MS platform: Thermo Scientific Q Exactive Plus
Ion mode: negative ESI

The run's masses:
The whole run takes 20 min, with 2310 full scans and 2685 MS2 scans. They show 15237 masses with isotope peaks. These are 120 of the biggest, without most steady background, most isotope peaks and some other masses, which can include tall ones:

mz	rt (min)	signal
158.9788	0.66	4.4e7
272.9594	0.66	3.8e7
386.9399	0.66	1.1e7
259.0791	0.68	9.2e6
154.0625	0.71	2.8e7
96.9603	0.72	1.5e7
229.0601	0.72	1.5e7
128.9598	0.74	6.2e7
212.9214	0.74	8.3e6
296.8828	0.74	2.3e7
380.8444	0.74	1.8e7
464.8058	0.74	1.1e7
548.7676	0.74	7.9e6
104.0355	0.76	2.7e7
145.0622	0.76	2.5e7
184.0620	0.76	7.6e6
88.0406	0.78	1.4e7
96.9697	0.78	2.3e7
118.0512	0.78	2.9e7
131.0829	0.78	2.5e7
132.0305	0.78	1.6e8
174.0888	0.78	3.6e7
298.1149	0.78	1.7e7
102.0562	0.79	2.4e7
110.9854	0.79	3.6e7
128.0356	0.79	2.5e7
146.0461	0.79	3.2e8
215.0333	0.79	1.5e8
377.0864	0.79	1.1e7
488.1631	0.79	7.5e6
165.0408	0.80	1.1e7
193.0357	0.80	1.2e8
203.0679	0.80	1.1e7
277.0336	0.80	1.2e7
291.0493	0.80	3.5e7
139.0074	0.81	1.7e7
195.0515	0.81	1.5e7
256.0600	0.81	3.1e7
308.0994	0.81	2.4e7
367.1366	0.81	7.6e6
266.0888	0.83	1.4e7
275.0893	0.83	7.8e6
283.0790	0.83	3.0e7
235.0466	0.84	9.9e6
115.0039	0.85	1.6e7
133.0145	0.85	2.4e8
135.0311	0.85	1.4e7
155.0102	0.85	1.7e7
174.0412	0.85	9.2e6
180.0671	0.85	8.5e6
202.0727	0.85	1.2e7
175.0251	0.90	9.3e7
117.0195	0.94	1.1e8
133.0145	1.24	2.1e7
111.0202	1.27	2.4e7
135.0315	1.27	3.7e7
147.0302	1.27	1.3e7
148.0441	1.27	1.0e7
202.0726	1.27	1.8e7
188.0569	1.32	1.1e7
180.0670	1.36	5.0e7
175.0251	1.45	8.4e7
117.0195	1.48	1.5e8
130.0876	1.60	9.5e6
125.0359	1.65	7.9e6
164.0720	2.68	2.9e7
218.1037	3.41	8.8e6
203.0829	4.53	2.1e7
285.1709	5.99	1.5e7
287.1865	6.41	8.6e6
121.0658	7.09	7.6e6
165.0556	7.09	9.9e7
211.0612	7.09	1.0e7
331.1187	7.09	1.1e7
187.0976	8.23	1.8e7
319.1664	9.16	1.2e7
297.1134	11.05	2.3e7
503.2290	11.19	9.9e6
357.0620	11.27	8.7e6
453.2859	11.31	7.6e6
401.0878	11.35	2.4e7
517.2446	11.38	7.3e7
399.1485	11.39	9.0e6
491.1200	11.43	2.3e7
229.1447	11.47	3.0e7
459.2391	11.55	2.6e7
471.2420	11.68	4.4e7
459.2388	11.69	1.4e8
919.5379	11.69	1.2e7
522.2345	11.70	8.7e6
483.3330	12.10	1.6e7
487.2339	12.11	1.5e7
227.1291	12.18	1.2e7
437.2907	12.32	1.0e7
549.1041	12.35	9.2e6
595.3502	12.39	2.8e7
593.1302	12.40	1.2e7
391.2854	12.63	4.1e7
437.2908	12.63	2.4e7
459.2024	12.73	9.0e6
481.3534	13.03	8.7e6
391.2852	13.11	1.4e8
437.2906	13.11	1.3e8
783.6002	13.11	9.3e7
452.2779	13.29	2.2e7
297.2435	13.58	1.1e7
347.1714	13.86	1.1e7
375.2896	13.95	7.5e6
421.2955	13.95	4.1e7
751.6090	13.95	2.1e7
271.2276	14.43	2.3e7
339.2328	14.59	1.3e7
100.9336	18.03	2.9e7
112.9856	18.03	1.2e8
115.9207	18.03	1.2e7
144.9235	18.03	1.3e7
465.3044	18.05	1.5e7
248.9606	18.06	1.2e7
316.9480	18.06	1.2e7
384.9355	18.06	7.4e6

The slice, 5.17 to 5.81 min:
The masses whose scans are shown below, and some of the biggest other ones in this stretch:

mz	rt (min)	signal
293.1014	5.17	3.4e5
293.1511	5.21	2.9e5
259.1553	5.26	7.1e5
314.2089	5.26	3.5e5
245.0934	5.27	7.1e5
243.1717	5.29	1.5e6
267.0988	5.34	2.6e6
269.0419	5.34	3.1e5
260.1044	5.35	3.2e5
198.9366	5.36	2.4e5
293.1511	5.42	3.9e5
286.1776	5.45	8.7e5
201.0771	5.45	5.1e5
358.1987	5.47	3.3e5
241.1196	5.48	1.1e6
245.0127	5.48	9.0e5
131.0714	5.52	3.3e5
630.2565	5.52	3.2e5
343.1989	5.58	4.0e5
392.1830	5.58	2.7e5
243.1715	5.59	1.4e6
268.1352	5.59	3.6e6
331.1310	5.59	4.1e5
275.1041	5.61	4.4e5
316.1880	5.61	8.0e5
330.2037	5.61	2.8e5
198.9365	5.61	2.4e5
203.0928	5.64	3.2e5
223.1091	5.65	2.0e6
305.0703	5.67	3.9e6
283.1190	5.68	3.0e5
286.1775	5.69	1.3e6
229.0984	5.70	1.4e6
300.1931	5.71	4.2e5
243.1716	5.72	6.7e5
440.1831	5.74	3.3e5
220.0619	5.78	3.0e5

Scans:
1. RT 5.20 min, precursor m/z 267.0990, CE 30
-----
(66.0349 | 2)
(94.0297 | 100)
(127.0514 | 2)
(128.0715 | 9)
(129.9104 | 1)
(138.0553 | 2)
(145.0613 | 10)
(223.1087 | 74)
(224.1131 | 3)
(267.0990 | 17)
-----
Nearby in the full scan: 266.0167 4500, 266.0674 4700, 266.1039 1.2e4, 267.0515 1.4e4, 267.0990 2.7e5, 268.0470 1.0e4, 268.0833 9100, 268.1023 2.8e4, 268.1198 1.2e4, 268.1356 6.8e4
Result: Ion C12H15N2O5-, likely [M-H]- of C12H16N2O5; structure open. Class: Carboxylic acids and derivatives.
Structure candidates for C12H16N2O5 [M-H]-, most likely first:
- 18% NC(CCCCn1cc(C(=O)O)ccc1=O)C(=O)O
- 15% NC(CCCCn1c(C=O)ccc1C(=O)O)C(=O)O (in silico)
- 67% something else
Peak formulas, by exact mass:
- 94.0297 C5H4NO-
- 128.0715 C6H10NO2-
- 145.0613 C5H9N2O3-
- 223.1087 C11H15N2O3-
- 267.0990 C12H15N2O5- (precursor)

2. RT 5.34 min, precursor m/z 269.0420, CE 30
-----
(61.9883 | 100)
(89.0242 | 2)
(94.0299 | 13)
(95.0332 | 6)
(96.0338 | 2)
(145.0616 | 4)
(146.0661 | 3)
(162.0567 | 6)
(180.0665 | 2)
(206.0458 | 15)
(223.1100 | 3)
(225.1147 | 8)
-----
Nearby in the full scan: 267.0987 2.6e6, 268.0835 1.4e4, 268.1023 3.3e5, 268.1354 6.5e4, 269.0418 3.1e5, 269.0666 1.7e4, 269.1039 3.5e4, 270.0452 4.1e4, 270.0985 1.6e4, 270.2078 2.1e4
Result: The ion is C10H9N2O7-.
Peak formulas, by exact mass:
- 94.0299 C5H4NO-
- 162.0567 C9H8NO2-

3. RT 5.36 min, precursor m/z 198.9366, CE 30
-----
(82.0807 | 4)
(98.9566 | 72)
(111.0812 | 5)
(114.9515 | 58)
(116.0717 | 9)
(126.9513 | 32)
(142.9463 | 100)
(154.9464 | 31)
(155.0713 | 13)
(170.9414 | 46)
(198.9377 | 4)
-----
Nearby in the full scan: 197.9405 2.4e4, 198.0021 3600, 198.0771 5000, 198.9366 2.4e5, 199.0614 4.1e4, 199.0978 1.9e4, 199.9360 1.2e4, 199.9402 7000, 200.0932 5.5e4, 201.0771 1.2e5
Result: Reads as inorganic or metal-containing ion.

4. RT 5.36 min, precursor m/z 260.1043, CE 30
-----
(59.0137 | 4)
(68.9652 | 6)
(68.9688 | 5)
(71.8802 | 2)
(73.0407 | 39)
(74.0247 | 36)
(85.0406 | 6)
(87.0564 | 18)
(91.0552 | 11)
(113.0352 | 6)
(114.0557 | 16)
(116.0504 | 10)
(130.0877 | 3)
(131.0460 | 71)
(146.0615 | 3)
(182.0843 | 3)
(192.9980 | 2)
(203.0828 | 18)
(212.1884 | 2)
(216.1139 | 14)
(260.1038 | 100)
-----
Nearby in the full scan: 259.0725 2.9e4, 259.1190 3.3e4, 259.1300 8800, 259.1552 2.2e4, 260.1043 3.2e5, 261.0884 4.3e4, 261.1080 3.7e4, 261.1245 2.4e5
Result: Likely Glycyl-tryptophan, NCC(=O)NC(Cc1c[nH]c2ccccc12)C(=O)O or a close isomer (C13H15N3O3, [M-H]-). Class: Carboxylic acids and derivatives.
Peak formulas, by exact mass:
- 59.0137 C2H3O2-
- 73.0407 C2H5N2O-
- 74.0247 C2H4NO2-
- 85.0406 C3H5N2O-
- 87.0564 C3H7N2O-
- 91.0552 C7H7-
- 113.0352 C4H5N2O2-
- 114.0557 C5H8NO2-
- 116.0504 C8H6N-
- 131.0460 C4H7N2O3-
- 146.0615 C9H8NO-
- 203.0828 C11H11N2O2-
- 216.1139 C12H14N3O-
- 260.1038 C13H14N3O3- (precursor)

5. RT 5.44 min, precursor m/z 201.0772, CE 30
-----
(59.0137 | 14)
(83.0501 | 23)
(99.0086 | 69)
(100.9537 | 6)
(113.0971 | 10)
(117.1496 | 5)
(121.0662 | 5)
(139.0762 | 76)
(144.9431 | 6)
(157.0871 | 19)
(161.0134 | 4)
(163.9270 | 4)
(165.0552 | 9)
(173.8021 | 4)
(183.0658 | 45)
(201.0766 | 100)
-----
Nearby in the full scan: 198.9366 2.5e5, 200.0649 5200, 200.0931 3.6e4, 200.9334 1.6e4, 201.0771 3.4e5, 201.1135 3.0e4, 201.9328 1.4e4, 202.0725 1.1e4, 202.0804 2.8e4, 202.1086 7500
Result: [M-H]- of C9H14O5; best candidate, uncertain: 4-oxononanedioic acid, O=C(O)CCCCC(=O)CCC(=O)O. Class: Keto acids and derivatives.
Structure candidates for C9H14O5 [M-H]-, most likely first:
- 67% 4-oxononanedioic acid, O=C(O)CCCCC(=O)CCC(=O)O
- 33% something else
Peak formulas, by exact mass:
- 59.0137 C2H3O2-
- 83.0501 C5H7O-
- 99.0086 C4H3O3-
- 113.0971 C7H13O-
- 121.0662 C8H9O-
- 139.0762 C8H11O2-
- 157.0871 C8H13O3-
- 165.0552 C9H9O3-
- 183.0658 C9H11O4-
- 201.0766 C9H13O5- (precursor)

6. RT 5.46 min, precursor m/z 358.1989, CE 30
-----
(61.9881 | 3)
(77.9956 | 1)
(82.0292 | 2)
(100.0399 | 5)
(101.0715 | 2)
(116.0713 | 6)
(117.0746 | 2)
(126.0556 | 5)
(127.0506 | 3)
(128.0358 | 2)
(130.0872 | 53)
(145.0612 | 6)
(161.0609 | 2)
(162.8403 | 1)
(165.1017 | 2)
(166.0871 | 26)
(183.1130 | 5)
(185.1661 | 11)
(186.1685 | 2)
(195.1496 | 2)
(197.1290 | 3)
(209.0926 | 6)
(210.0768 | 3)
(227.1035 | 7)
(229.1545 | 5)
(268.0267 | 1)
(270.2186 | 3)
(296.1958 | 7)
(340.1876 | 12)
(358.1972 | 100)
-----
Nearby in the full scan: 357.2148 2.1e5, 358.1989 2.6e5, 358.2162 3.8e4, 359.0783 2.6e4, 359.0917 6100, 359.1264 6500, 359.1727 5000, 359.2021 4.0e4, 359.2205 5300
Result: [M-H]- of C16H29N3O6; a weak lead is Glu-Val-Leu, CC(C)CC(NC(=O)C(NC(=O)C(N)CCC(=O)O)C(C)C)C(=O)O or something close to it.
Structure candidates for C16H29N3O6 [M-H]-, most likely first:
- 10% Glu-Val-Leu, CC(C)CC(NC(=O)C(NC(=O)C(N)CCC(=O)O)C(C)C)C(=O)O
- 8% Glu-Val-Ile, CCC(C)C(NC(=O)C(NC(=O)C(N)CCC(=O)O)C(C)C)C(=O)O
- 82% something else
Peak formulas, by exact mass:
- 100.0399 C4H6NO2-
- 101.0715 C4H9N2O-
- 116.0713 C5H10NO2-
- 126.0556 C6H8NO2-
- 127.0506 C5H7N2O2-
- 128.0358 C5H6NO3-
- 130.0872 C6H12NO2-
- 145.0612 C5H9N2O3-
- 161.0609 C10H9O2-
- 166.0871 C9H12NO2-
- 183.1130 C9H15N2O2-
- 185.1661 C10H21N2O-
- 197.1290 C10H17N2O2-
- 209.0926 C10H13N2O3-
- 210.0768 C10H12NO4-
- 227.1035 C10H15N2O4-
- 270.2186 C14H28N3O2-
- 340.1876 C16H26N3O5-
- 358.1972 C16H28N3O6- (precursor)

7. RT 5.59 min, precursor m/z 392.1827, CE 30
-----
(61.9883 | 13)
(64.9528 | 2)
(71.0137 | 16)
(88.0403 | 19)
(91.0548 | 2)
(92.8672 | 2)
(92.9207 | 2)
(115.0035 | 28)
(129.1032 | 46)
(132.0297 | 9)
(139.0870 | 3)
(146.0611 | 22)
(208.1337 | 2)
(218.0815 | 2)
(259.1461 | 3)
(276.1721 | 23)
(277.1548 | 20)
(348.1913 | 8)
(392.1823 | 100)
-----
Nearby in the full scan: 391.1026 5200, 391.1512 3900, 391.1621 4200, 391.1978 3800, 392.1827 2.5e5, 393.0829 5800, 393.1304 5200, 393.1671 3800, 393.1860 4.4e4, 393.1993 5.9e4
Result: The ion is C19H26N3O6-.
Peak formulas, by exact mass:
- 71.0137 C3H3O2-
- 88.0403 C3H6NO2-
- 91.0548 C7H7-
- 115.0035 C4H3O4-
- 129.1032 C6H13N2O-
- 132.0297 C4H6NO4-
- 139.0870 C7H11N2O-
- 146.0611 C9H8NO-
- 208.1337 C12H18NO2-
- 218.0815 C12H12NO3-
- 259.1461 C15H19N2O2-
- 276.1721 C15H22N3O2-
- 277.1548 C15H21N2O3-
- 348.1913 C18H26N3O4-
- 392.1823 C19H26N3O6- (precursor)

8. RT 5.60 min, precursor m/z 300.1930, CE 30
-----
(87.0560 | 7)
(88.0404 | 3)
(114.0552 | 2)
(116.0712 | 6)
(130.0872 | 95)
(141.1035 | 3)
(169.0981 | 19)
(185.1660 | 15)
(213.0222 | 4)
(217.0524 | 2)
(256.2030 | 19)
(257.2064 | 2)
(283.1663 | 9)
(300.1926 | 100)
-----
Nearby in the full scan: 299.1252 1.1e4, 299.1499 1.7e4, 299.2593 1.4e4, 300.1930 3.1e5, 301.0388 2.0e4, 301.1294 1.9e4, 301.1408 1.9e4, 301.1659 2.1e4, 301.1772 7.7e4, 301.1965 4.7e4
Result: Ion C14H26N3O4-, likely [M-H]- of C14H27N3O4; structure open.
Structure candidates for C14H27N3O4 [M-H]-, most likely first:
- 23% Ala-Val-Leu, CC(C)CC(NC(=O)C(NC(=O)C(C)N)C(C)C)C(=O)O
- 17% Ala-Val-Ile, CCC(C)C(NC(=O)C(NC(=O)C(C)N)C(C)C)C(=O)O
- 60% something else
Peak formulas, by exact mass:
- 87.0560 C3H7N2O-
- 116.0712 C5H10NO2-
- 130.0872 C6H12NO2-
- 169.0981 C8H13N2O2-
- 185.1660 C10H21N2O-
- 256.2030 C13H26N3O2-
- 283.1663 C14H23N2O4-
- 300.1926 C14H26N3O4- (precursor)

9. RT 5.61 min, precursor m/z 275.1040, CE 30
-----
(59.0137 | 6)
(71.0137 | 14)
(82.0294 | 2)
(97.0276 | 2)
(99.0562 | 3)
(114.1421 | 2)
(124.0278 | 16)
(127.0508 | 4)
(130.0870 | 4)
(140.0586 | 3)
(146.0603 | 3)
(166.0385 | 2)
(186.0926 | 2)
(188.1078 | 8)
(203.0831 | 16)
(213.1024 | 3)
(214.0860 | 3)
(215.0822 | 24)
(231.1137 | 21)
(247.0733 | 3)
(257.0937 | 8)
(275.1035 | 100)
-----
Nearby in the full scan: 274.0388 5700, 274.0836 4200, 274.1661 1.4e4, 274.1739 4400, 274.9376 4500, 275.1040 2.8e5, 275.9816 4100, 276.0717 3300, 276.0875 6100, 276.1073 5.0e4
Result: The ion is C14H15N2O4-. Class: Carboxylic acids and derivatives.
Peak formulas, by exact mass:
- 59.0137 C2H3O2-
- 71.0137 C3H3O2-
- 82.0294 C4H4NO-
- 99.0562 C4H7N2O-
- 124.0278 C5H4N2O2-•
- 127.0508 C5H7N2O2-
- 140.0586 C6H8N2O2-•
- 146.0603 C9H8NO-
- 186.0926 C12H12NO-
- 188.1078 C12H14NO-
- 203.0831 C11H11N2O2-
- 213.1024 C13H13N2O-
- 215.0822 C12H11N2O2-
- 231.1137 C13H15N2O2-
- 247.0733 C12H11N2O4-
- 257.0937 C14H13N2O3-
- 275.1035 C14H15N2O4- (precursor)

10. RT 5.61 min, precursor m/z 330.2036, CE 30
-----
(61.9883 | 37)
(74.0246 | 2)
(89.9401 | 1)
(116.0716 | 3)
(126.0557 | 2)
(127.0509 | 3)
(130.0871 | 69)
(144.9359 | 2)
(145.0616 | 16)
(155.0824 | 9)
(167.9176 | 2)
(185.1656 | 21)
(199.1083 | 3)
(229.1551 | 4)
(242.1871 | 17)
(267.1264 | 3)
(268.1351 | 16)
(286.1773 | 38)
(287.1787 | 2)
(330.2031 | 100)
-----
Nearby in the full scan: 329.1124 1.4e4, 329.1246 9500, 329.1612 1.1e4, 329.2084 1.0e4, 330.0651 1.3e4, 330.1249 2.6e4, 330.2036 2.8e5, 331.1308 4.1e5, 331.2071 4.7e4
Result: The ion is C15H28N3O5-.
Peak formulas, by exact mass:
- 116.0716 C5H10NO2-
- 130.0871 C6H12NO2-
- 145.0616 C5H9N2O3-
- 155.0824 C7H11N2O2-
- 185.1656 C10H21N2O-
- 199.1083 C9H15N2O3-
- 229.1551 C11H21N2O3-
- 242.1871 C12H24N3O2-
- 286.1773 C13H24N3O4-
- 330.2031 C15H28N3O5- (precursor)

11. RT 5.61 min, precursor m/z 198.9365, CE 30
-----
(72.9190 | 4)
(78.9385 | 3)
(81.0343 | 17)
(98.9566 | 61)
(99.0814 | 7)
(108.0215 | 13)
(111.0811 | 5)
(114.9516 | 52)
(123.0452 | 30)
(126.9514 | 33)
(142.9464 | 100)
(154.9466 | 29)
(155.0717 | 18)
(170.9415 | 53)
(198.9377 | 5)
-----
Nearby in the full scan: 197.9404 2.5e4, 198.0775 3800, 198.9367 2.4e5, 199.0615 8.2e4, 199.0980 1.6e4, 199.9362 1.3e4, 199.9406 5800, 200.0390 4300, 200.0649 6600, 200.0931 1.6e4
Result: Reads as inorganic or metal-containing ion.

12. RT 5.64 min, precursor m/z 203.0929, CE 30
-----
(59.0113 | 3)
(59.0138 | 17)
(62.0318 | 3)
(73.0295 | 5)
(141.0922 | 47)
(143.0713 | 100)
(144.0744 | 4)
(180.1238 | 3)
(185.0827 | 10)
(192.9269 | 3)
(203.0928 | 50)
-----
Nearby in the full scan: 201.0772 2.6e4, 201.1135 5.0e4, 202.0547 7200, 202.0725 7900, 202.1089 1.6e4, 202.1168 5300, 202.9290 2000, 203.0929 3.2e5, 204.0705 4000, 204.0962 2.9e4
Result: The ion is C9H15O5-. Class: Hydroxy acids and derivatives.
Peak formulas, by exact mass:
- 59.0138 C2H3O2-
- 73.0295 C3H5O2-
- 141.0922 C8H13O2-
- 143.0713 C7H11O3-
- 185.0827 C9H13O4-
- 203.0928 C9H15O5- (precursor)

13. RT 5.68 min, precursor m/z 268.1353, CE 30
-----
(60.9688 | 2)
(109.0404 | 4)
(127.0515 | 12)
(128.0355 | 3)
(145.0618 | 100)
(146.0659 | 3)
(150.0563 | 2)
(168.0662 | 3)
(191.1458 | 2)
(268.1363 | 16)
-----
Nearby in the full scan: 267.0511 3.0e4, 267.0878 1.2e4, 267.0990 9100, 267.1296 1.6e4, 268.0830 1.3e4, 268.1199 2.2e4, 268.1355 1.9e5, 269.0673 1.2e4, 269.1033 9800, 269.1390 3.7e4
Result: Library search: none. No confident formula.

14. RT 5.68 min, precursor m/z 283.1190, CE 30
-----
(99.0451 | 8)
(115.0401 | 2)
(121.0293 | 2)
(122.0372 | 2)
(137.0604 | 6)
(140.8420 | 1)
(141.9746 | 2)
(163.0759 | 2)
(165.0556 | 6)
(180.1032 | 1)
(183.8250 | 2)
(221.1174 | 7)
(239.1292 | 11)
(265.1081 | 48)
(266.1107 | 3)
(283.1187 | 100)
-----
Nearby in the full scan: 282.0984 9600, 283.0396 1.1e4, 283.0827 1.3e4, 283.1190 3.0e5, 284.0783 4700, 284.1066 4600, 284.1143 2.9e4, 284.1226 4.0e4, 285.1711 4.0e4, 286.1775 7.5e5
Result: Ion C14H19O6-, likely [M-H]- of C14H20O6; structure open.
Structure candidates for C14H20O6 [M-H]-, most likely first:
- 19% O=C(O)CCC(O)CC(O)CCc1ccc(O)c(O)c1 (in silico)
- 81% something else
Peak formulas, by exact mass:
- 99.0451 C5H7O2-
- 115.0401 C5H7O3-
- 121.0293 C7H5O2-
- 137.0604 C8H9O2-
- 165.0556 C9H9O3-
- 221.1174 C13H17O3-
- 239.1292 C13H19O4-
- 265.1081 C14H17O5-
- 283.1187 C14H19O6- (precursor)

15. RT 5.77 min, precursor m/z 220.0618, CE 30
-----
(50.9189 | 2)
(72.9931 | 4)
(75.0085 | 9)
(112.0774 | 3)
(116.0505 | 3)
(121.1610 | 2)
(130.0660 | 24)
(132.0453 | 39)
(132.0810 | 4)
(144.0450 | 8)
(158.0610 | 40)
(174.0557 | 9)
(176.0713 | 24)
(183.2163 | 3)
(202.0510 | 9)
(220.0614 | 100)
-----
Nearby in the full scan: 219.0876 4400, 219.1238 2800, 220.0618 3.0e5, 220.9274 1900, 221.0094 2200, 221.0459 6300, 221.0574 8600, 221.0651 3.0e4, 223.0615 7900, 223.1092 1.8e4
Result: The ion is C11H10NO4-. Class: Indoles and derivatives.
Peak formulas, by exact mass:
- 72.9931 C2HO3-
- 75.0085 C2H3O3-
- 116.0505 C8H6N-
- 130.0660 C9H8N-
- 132.0453 C8H6NO-
- 132.0810 C9H10N-
- 144.0450 C9H6NO-
- 158.0610 C10H8NO-
- 174.0557 C10H8NO2-
- 176.0713 C10H10NO2-
- 202.0510 C11H8NO3-
- 220.0614 C11H10NO4- (precursor)

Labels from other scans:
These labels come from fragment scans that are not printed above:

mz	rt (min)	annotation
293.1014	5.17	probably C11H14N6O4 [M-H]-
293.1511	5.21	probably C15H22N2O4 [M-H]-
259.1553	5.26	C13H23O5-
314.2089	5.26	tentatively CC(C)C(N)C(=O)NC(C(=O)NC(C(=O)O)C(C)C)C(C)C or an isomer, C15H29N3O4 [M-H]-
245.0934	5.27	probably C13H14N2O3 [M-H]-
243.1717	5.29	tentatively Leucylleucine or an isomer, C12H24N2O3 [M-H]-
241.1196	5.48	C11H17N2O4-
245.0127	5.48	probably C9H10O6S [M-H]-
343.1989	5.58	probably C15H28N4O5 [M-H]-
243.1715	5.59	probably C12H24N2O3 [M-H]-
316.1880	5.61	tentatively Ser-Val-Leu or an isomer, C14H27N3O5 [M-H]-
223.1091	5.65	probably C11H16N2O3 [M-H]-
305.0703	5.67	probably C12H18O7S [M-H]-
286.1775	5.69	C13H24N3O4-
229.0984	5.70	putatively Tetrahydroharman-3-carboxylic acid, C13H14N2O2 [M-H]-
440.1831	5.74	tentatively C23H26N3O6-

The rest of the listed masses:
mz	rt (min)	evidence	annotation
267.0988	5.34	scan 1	probably C12H16N2O5 [M-H]-
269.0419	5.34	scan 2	C10H9N2O7-
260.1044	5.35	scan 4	likely Glycyl-tryptophan or an isomer, C13H15N3O3 [M-H]-
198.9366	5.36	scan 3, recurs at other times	probably an inorganic or metal-containing ion (perhaps background, or a peak's tail)
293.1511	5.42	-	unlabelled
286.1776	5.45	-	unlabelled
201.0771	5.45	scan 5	tentatively 4-oxononanedioic acid, C9H14O5 [M-H]-
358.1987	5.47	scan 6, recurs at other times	tentatively Glu-Val-Leu or an isomer, C16H29N3O6 [M-H]- (perhaps background, or a peak's tail)
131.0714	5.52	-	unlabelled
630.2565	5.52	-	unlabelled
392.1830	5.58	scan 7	C19H26N3O6-
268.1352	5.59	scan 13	unlabelled
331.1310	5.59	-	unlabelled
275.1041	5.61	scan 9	C14H15N2O4-
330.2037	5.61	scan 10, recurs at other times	C15H28N3O5- (perhaps background, or a peak's tail)
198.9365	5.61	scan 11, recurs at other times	probably an inorganic or metal-containing ion (perhaps background, or a peak's tail)
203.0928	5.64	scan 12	C9H15O5-
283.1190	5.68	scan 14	probably C14H20O6 [M-H]-
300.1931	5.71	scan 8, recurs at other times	probably C14H27N3O4 [M-H]- (perhaps background, or a peak's tail)
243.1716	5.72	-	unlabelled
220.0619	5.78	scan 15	C11H10NO4-